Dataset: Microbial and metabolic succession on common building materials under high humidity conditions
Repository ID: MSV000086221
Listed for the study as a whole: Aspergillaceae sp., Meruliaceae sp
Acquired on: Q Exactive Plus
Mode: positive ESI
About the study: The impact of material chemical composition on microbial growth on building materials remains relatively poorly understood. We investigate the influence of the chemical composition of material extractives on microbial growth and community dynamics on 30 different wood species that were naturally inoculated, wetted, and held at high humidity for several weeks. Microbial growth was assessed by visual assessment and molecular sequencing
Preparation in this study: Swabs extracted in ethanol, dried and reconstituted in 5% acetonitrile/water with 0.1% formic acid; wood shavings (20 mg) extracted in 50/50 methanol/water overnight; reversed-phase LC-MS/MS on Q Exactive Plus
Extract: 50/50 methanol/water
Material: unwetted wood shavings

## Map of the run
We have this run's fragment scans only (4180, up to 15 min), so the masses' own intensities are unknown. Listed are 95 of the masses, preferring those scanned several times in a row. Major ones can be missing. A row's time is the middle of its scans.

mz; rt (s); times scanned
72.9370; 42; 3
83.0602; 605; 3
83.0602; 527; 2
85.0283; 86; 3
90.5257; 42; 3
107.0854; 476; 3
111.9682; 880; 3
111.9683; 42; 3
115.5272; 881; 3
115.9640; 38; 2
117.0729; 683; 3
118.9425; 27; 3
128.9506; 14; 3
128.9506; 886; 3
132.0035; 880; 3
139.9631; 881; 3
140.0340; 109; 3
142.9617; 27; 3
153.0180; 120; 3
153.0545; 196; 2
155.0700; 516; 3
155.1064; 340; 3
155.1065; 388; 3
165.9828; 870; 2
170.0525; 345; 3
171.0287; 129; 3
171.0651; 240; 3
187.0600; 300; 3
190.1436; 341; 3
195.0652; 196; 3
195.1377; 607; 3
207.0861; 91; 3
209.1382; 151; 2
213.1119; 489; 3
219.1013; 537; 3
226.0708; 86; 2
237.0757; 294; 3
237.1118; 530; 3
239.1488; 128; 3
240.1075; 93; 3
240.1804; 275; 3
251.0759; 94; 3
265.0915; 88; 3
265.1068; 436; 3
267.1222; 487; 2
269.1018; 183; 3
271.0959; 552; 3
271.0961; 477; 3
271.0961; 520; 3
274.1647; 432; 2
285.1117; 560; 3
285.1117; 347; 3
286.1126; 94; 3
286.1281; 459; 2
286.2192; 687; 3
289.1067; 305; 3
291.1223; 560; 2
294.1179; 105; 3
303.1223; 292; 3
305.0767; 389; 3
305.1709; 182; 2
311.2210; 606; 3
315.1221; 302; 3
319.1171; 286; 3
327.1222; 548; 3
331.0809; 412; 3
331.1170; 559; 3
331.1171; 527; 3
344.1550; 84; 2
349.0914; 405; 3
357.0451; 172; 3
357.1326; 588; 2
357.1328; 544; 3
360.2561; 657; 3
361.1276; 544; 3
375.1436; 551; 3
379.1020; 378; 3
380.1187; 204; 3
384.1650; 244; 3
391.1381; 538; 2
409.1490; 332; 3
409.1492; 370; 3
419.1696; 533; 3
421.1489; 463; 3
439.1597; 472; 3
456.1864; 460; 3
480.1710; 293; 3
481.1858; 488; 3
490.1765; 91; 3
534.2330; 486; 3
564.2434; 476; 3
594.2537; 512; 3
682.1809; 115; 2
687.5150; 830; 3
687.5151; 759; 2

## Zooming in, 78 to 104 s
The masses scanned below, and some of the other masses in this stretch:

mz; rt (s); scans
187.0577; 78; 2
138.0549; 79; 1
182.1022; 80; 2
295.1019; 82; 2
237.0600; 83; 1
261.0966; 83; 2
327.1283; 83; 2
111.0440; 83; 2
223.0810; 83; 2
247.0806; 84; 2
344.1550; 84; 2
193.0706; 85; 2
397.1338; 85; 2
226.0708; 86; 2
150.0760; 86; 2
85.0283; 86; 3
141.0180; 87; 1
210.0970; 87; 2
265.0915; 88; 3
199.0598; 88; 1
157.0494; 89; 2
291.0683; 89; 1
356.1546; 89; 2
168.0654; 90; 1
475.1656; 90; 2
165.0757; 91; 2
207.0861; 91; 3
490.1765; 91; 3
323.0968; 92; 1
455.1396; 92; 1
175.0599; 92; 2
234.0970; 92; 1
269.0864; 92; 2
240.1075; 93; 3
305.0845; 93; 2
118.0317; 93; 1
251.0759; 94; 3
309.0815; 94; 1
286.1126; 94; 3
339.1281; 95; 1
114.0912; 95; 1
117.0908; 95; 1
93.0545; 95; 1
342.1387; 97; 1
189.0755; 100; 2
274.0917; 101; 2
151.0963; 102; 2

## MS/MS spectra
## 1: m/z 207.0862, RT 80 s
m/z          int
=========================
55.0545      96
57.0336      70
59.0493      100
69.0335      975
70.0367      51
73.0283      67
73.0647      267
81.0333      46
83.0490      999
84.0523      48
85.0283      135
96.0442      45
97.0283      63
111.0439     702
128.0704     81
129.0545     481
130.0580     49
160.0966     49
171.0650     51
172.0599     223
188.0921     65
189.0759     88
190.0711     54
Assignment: C8H15O6+; most likely C8H14O6 as [M+H]+. No structure assigned. Estimated probability 0.94.
Peak assignments: 55.0545: C4H7+ | 57.0336: C3H5O+ | 59.0493: C3H7O+ | 69.0335: C4H5O+ | 73.0283: C3H5O2+ | 73.0647: C4H9O+ | 81.0333: C5H5O+ | 83.0490: C5H7O+ | 85.0283: C4H5O2+ | 97.0283: C5H5O2+ | 111.0439: C6H7O2+ | 129.0545: C6H9O3+ (C2H6O3 lost) | 171.0650: C8H11O4+ (2 H2O lost) | 189.0759: C8H13O5+ (H2O lost)

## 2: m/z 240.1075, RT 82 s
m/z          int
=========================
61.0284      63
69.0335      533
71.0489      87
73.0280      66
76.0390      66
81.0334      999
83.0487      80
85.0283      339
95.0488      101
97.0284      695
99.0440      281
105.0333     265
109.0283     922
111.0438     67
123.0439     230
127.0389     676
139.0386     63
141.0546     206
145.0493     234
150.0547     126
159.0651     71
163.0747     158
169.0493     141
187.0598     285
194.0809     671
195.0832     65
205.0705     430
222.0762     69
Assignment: C8H18NO7+; most likely C8H14O7 as [M+NH4]+. No structure assigned. Estimated probability 0.98.
Peak assignments: 61.0284: C2H5O2+ | 69.0335: C4H5O+ | 71.0489: C4H7O+ | 73.0280: C3H5O2+ | 81.0334: C5H5O+ | 83.0487: C5H7O+ | 85.0283: C4H5O2+ | 95.0488: C6H7O+ | 97.0284: C5H5O2+ | 99.0440: C5H7O2+ | 105.0333: C7H5O+ | 109.0283: C6H5O2+ | 111.0438: C6H7O2+ | 123.0439: C7H7O2+ | 127.0389: C6H7O3+ | 139.0386: C7H7O3+ | 141.0546: C7H9O3+ | 145.0493: C6H9O4+ | 150.0547: C8H8NO2+ | 159.0651: C7H11O4+ | 169.0493: C8H9O4+ | 187.0598: C8H11O5+ (2 H2O + NH3 lost) | 205.0705: C8H13O6+ (H2O + NH3 lost)

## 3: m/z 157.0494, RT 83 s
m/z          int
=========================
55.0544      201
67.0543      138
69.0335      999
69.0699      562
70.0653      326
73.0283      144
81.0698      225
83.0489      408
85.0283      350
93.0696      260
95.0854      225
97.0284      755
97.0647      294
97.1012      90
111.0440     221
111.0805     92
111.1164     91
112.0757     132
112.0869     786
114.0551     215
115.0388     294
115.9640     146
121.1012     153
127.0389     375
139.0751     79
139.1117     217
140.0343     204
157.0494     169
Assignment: Precursor loses CH2O to 127.0389, C2H2O to 115.0388, C2H4O2 to 97.0284, C2H2O3 to 83.0489. Small ions: 127.0389 C6H7O3+, 115.0388 C5H7O3+, 111.0440 C6H7O2+, 97.0647 C6H9O+, 97.0284 C5H5O2+, 85.0283 C4H5O2+, 83.0489 C5H7O+, 81.0698 C6H9+, 73.0283 C3H5O2+, 69.0699 C5H9+, 69.0335 C4H5O+, 67.0543 C5H7+, 55.0544 C4H7+.

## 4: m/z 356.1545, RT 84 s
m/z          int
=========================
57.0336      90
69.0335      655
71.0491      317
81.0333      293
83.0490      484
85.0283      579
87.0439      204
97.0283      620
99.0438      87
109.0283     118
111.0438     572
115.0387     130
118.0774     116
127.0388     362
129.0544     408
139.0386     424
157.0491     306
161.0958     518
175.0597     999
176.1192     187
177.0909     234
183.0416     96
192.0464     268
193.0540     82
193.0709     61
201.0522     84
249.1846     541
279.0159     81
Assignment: C13H26NO10+; most likely C13H22O10 as [M+NH4]+. No structure assigned. Estimated probability 1.00.
Peak assignments: 57.0336: C3H5O+ | 69.0335: C4H5O+ | 71.0491: C4H7O+ | 81.0333: C5H5O+ | 83.0490: C5H7O+ | 85.0283: C4H5O2+ | 87.0439: C4H7O2+ | 97.0283: C5H5O2+ | 99.0438: C5H7O2+ | 109.0283: C6H5O2+ | 111.0438: C6H7O2+ | 115.0387: C5H7O3+ | 118.0774: C9H10+• | 127.0388: C6H7O3+ | 129.0544: C6H9O3+ | 139.0386: C7H7O3+ | 157.0491: C7H9O4+ | 161.0958: C11H13O+ | 175.0597: C7H11O5+ | 176.1192: C12H16O+• | 177.0909: C11H13O2+ | 193.0709: C7H13O6+

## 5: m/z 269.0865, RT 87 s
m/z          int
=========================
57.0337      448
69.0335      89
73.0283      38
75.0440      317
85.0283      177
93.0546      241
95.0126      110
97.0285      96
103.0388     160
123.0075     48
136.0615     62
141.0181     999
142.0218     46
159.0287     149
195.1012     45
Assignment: C9H17O9+; most likely C9H16O9 as [M+H]+. No structure assigned. Estimated probability 0.98.
Peak assignments: 57.0337: C3H5O+ | 69.0335: C4H5O+ | 75.0440: C3H7O2+ | 85.0283: C4H5O2+ | 93.0546: C3H9O3+ | 95.0126: C5H3O2+ | 97.0285: C5H5O2+ | 103.0388: C4H7O3+ | 141.0181: C6H5O4+ | 159.0287: C6H7O5+
Possible structures for C9H16O9 [M+H]+ (probability): O=C(O)C1OC(OCC(O)CO)C(O)C(O)C1O (in silico) 0.06 | O=C(O)C1OC(OC(CO)CO)C(O)C(O)C1O (in silico) 0.05 | not listed 0.89

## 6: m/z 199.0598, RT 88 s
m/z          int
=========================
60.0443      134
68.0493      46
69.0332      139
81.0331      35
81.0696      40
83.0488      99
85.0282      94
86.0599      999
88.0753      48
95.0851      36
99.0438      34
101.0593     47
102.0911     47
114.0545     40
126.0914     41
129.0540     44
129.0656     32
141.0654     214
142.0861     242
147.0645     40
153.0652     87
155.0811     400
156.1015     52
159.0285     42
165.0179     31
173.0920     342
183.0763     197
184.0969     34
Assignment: Small ions: 141.0654 C6H9N2O2+, 85.0282 C4H5O2+, 60.0443 C2H6NO+.

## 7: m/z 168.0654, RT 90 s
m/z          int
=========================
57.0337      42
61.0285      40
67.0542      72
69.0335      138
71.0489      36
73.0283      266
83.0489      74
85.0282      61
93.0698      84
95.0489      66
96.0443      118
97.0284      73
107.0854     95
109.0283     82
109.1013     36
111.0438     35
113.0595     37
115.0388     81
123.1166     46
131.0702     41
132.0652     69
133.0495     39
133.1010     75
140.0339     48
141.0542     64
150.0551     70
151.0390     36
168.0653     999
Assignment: Composition C8H10NO3+; not identified further. Estimated probability 1.00.
Peak assignments: 57.0337: C3H5O+ | 61.0285: C2H5O2+ | 67.0542: C5H7+ | 69.0335: C4H5O+ (C4H5NO2 lost) | 71.0489: C4H7O+ (C4H3NO2 lost) | 73.0283: C3H5O2+ (C5H5NO lost) | 83.0489: C5H7O+ (C3H3NO2 lost) | 85.0282: C4H5O2+ (C4H5NO lost) | 93.0698: C7H9+ (CHNO3 lost) | 95.0489: C6H7O+ (C2H3NO2 lost) | 96.0443: C5H6NO+ (C3H4O2 lost) | 97.0284: C5H5O2+ (C3H5NO lost) | 109.0283: C6H5O2+ (C2H5NO lost) | 111.0438: C6H7O2+ (C2H3NO lost) | 113.0595: C6H9O2+ (C2HNO lost) | 115.0388: C5H7O3+ (C3H3N lost) | 140.0339: C6H6NO3+ (C2H4 lost) | 141.0542: C7H9O3+ (HCN lost) | 150.0551: C8H8NO2+ (H2O lost) | 151.0390: C8H7O3+ (NH3 lost) | 168.0653: C8H10NO3+ (precursor)

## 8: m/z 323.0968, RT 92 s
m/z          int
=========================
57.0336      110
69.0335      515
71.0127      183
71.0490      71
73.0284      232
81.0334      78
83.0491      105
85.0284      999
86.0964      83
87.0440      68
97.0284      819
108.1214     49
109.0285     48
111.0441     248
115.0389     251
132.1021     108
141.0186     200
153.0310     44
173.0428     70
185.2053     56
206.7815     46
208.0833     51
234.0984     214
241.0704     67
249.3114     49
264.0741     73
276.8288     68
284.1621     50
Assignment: C12H19O10+; most likely C12H18O10 as [M+H]+. No structure assigned. Estimated probability 0.76.
Peak assignments: 57.0336: C3H5O+ | 69.0335: C4H5O+ | 71.0127: C3H3O2+ | 71.0490: C4H7O+ | 73.0284: C3H5O2+ | 81.0334: C5H5O+ | 83.0491: C5H7O+ | 85.0284: C4H5O2+ | 87.0440: C4H7O2+ | 97.0284: C5H5O2+ | 109.0285: C6H5O2+ | 111.0441: C6H7O2+ | 115.0389: C5H7O3+ | 141.0186: C6H5O4+ | 241.0704: C11H13O6+

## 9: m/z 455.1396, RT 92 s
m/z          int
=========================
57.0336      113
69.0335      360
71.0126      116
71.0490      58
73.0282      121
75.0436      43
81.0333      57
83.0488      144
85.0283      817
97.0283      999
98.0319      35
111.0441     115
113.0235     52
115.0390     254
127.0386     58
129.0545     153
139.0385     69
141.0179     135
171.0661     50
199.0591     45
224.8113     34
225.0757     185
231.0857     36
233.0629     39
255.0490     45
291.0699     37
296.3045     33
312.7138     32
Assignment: Composition C17H27O14+; not identified further. Estimated probability 0.94. Class: Organooxygen compounds.
Peak assignments: 57.0336: C3H5O+ | 69.0335: C4H5O+ | 71.0126: C3H3O2+ | 71.0490: C4H7O+ | 73.0282: C3H5O2+ | 75.0436: C3H7O2+ | 81.0333: C5H5O+ | 83.0488: C5H7O+ | 85.0283: C4H5O2+ | 97.0283: C5H5O2+ | 111.0441: C6H7O2+ | 113.0235: C5H5O3+ | 115.0390: C5H7O3+ | 127.0386: C6H7O3+ | 129.0545: C6H9O3+ | 139.0385: C7H7O3+ | 141.0179: C6H5O4+ | 199.0591: C9H11O5+ | 225.0757: C11H13O5+
Possible structures for C17H28O15 [M+H-H2O]+ (probability): CC1OC(OC2C(OC3C(C(=O)O)OC(O)C(O)C3O)OCC(O)C2O)C(O)C(O)C1O 0.25 | not listed 0.75

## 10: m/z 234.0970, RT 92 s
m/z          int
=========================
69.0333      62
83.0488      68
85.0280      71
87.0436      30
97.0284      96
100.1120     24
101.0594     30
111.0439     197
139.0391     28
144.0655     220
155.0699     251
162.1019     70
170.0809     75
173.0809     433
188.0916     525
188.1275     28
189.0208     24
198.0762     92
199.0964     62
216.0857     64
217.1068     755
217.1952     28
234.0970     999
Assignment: Composition C9H16NO6+; not identified further. Estimated probability 0.97.
Peak assignments: 69.0333: C4H5O+ | 83.0488: C5H7O+ | 85.0280: C4H5O2+ | 97.0284: C5H5O2+ | 111.0439: C6H7O2+ | 144.0655: C6H10NO3+ (C3H6O3 lost) | 155.0699: C8H11O3+ (CH5NO3 lost) | 170.0809: C8H12NO3+ (CH2O2 + H2O lost) | 173.0809: C8H13O4+ (CH3NO2 lost) | 188.0916: C8H14NO4+ (CH2O2 lost) | 198.0762: C9H12NO4+ (2 H2O lost) | 216.0857: C9H14NO5+ (H2O lost) | 234.0970: C9H16NO6+ (precursor)
Possible structures for C9H15NO6 [M+H]+ (probability): CC(O)C(C(=O)O)N1CC(O)CC1C(=O)O (in silico) 0.06 | 2-[[(1S)-1-carboxyethyl]amino]hexanedioic acid, CC(NC(CCCC(=O)O)C(=O)O)C(=O)O 0.04 | not listed 0.90

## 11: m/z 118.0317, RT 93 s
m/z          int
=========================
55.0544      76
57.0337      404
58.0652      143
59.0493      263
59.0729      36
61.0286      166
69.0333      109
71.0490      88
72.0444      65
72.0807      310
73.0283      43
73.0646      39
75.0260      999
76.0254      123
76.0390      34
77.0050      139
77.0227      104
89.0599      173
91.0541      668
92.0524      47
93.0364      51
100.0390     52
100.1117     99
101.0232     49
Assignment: Probably not a sample metabolite as such: aluminium adduct ion, AlC2H7N2O2+. Estimated probability 0.63.

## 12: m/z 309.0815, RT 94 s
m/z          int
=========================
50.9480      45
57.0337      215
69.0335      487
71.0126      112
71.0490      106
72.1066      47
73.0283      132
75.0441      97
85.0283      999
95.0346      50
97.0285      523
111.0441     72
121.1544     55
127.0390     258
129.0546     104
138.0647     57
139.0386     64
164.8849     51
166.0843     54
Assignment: Best ion formula, uncertain: C11H17O10+. Estimated probability 0.67.
Peak assignments: 57.0337: C3H5O+ | 69.0335: C4H5O+ | 71.0126: C3H3O2+ | 71.0490: C4H7O+ | 73.0283: C3H5O2+ | 75.0441: C3H7O2+ | 85.0283: C4H5O2+ | 95.0346: C2H7O4+ | 97.0285: C5H5O2+ | 111.0441: C6H7O2+ | 127.0390: C6H7O3+ | 129.0546: C6H9O3+ | 139.0386: C7H7O3+

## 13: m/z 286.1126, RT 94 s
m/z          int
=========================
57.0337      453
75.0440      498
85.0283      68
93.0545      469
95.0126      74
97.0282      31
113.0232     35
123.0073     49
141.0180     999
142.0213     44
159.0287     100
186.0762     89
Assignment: Appears at about the same time as scan 5, and the two masses fit one molecule, C9H16O9, as [M+H]+ there and [M+NH4]+ here. So this ion is probably C9H20NO9+.
Peak assignments: 57.0337: C3H5O+ | 75.0440: C3H7O2+ | 85.0283: C4H5O2+ | 93.0545: C3H9O3+ | 95.0126: C5H3O2+ | 141.0180: C6H5O4+ | 159.0287: C6H7O5+ | 186.0762: C8H12NO4+

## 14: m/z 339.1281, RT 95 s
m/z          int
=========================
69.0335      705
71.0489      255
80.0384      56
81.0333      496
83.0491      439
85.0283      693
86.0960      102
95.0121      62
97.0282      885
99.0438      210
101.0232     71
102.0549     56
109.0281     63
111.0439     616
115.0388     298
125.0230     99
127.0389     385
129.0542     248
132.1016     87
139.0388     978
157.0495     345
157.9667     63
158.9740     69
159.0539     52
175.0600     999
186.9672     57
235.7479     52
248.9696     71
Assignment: Small ions: 139.0388 C7H7O3+, 127.0389 C6H7O3+, 115.0388 C5H7O3+, 111.0439 C6H7O2+, 102.0549 C4H8NO2+, 101.0232 C4H5O3+, 97.0282 C5H5O2+, 95.0121 C5H3O2+, 86.0960 C5H12N+, 85.0283 C4H5O2+, 83.0491 C5H7O+, 81.0333 C5H5O+, 69.0335 C4H5O+.

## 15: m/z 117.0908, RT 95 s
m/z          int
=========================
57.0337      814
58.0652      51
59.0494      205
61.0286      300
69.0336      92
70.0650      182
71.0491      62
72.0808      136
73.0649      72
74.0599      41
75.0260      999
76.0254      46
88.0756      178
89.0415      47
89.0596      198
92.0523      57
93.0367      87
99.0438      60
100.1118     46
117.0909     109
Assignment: Precursor loses C2H4 to 89.0596, C4H8 to 61.0286. Small ions: 89.0596 C4H9O2+, 88.0756 C4H10NO+, 73.0649 C4H9O+, 72.0808 C4H10N+, 71.0491 C4H7O+, 70.0650 C4H8N+, 61.0286 C2H5O2+, 59.0494 C3H7O+, 58.0652 C3H8N+, 57.0337 C3H5O+. Often a marker: 89.0596 (polyethylene glycol unit), 70.0650 (proline immonium); isomers are possible.

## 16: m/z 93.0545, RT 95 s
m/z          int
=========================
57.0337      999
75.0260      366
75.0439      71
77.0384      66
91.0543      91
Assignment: Tentatively Glycerol, OCC(O)CO (C3H8O3, [M+H]+). Estimated probability 0.63. Class: Organooxygen compounds. A better scan would help confirm this.
Peak assignments: 57.0337: C3H5O+ (2 H2O lost) | 75.0439: C3H7O2+ (H2O lost)
Possible structures for C3H8O3 [M+H]+ (probability): Glycerol, OCC(O)CO 0.63 | propane-1,1,2-triol, CC(O)C(O)O 0.07 | propane-1,2,2-triol, CC(O)(O)CO 0.03 | not listed 0.27

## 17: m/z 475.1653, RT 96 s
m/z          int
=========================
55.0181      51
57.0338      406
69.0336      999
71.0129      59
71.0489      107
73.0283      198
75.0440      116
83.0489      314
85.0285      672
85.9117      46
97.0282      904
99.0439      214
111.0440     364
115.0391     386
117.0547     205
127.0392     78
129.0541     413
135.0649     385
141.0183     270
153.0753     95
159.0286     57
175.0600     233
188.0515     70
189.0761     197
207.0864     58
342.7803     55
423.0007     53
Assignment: C17H31O15+; most likely C17H30O15 as [M+H]+. No structure assigned. Estimated probability 0.83.
Peak assignments: 55.0181: C3H3O+ | 57.0338: C3H5O+ | 69.0336: C4H5O+ | 71.0129: C3H3O2+ | 71.0489: C4H7O+ | 73.0283: C3H5O2+ | 75.0440: C3H7O2+ | 83.0489: C5H7O+ | 85.0285: C4H5O2+ | 97.0282: C5H5O2+ | 99.0439: C5H7O2+ | 111.0440: C6H7O2+ | 115.0391: C5H7O3+ | 117.0547: C5H9O3+ | 127.0392: C6H7O3+ | 129.0541: C6H9O3+ | 135.0649: C5H11O4+ | 141.0183: C6H5O4+ | 153.0753: C5H13O5+ | 159.0286: C6H7O5+ | 175.0600: C7H11O5+ | 189.0761: C8H13O5+ | 207.0864: C8H15O6+

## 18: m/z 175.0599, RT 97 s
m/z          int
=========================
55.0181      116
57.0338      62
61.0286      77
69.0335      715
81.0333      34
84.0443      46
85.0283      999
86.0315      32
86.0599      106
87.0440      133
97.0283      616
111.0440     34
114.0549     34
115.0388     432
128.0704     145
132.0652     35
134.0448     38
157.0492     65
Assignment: Composition C7H11O5+; not identified further. Another ion of the same compound would help confirm this. Estimated probability 0.94.
Peak assignments: 55.0181: C3H3O+ | 57.0338: C3H5O+ | 61.0286: C2H5O2+ | 69.0335: C4H5O+ | 85.0283: C4H5O2+ (C3H6O3 lost) | 87.0440: C4H7O2+ (C3H4O3 lost) | 97.0283: C5H5O2+ (C2H6O3 lost) | 115.0388: C5H7O3+ (C2H4O2 lost) | 157.0492: C7H9O4+ (H2O lost)

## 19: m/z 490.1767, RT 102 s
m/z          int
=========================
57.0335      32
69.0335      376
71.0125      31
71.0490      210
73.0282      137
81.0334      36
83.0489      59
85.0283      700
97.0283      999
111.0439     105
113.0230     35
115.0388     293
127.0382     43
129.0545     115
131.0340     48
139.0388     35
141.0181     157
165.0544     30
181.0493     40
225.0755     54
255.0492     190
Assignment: Tentatively CC1OC(OC2C(OC3C(O)OC(C(=O)O)C(O)C3O)OCC(O)C2O)C(O)C(O)C1O or a related isomer (C17H28O15, [M+NH4]+). Estimated probability 0.51. Class: Organooxygen compounds.
Peak assignments: 69.0335: C4H5O+ | 71.0490: C4H7O+ | 73.0282: C3H5O2+ | 83.0489: C5H7O+ | 85.0283: C4H5O2+ | 97.0283: C5H5O2+ | 111.0439: C6H7O2+ | 115.0388: C5H7O3+ | 127.0382: C6H7O3+ | 129.0545: C6H9O3+ | 131.0340: C5H7O4+ | 141.0181: C6H5O4+ | 225.0755: C11H13O5+ | 255.0492: C11H11O7+
Possible structures for C17H28O15 [M+NH4]+ (probability): CC1OC(OC2C(OC3C(C(=O)O)OC(O)C(O)C3O)OCC(O)C2O)C(O)C(O)C1O 0.07 | CC1OC(OC2C(OC3C(O)OC(C(=O)O)C(O)C3O)OCC(O)C2O)C(O)C(O)C1O 0.07 | CC1OC(OC2C(OC3C(O)C(O)OC(C(=O)O)C3O)OCC(O)C2O)C(O)C(O)C1O 0.06 | not listed 0.80

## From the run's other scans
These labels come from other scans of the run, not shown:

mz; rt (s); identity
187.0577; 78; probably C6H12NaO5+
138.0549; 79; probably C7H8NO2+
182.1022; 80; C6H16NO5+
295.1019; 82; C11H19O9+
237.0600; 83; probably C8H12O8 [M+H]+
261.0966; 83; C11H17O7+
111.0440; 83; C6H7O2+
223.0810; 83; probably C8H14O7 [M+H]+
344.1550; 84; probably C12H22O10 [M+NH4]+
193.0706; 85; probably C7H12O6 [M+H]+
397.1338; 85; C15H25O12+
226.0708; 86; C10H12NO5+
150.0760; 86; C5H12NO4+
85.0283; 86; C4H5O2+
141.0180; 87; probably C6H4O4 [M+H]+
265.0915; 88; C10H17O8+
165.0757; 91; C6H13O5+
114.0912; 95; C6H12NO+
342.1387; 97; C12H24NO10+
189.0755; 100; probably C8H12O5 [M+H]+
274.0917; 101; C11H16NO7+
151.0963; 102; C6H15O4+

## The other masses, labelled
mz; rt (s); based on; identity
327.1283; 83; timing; probably [M+H]+ of the molecule that gives 344.1550 (C12H22O10)
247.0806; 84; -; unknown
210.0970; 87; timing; probably [M+NH4]+ of the molecule that gives 193.0706 (C7H12O6)
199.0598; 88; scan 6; unknown
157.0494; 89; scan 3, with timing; probably [M+H-2H2O]+ of the molecule that gives 193.0706 (C7H12O6)
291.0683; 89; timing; probably [M+Na]+ of the molecule that gives 269.0864 (C9H16O9)
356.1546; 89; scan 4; probably C13H22O10 [M+NH4]+
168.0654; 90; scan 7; C8H10NO3+
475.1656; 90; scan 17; probably C17H30O15 [M+H]+
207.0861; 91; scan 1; probably C8H14O6 [M+H]+
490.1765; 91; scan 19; tentatively CC1OC(OC2C(OC3C(O)OC(C(=O)O)C(O)C3O)OCC(O)C2O)C(O)C(O)C1O or an isomer, C17H28O15 [M+NH4]+
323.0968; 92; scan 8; probably C12H18O10 [M+H]+
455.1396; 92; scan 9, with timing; probably [M+H-H2O]+ of the molecule that gives 490.1765 (C17H28O15)
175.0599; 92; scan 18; probably C7H11O5+
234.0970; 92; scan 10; C9H16NO6+
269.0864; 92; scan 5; probably C9H16O9 [M+H]+
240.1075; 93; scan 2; probably C8H14O7 [M+NH4]+
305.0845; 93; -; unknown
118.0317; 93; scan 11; probably an aluminium adduct ion
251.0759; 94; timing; probably [M+H-H2O]+ of the molecule that gives 269.0864 (C9H16O9)
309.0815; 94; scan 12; tentatively C11H17O10+
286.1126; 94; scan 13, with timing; probably [M+NH4]+ of the molecule that gives 269.0864 (C9H16O9)
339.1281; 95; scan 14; unknown
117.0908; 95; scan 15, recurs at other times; unknown (perhaps background, or a peak's tail)
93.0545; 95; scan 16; tentatively Glycerol, C3H8O3 [M+H]+

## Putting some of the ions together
- At 84 s, 2 masses probably come from one molecule, C12H22O10: 344.1550 [M+NH4]+ and 327.1283 [M+H]+.
- At 85 s, 3 masses probably come from one molecule, C7H12O6: 193.0706 [M+H]+, 210.0970 [M+NH4]+ and 157.0494 [M+H-2H2O]+.
- At 91 s, 2 masses probably come from one molecule, tentatively CC1OC(OC2C(OC3C(O)OC(C(=O)O)C(O)C3O)OCC(O)C2O)C(O)C(O)C1O or an isomer (C17H28O15): 490.1765 [M+NH4]+ and 455.1396 [M+H-H2O]+.
- At 92 s, 4 masses probably come from one molecule, C9H16O9: 269.0864 [M+H]+, 291.0683 [M+Na]+, 286.1126 [M+NH4]+ and 251.0759 [M+H-H2O]+.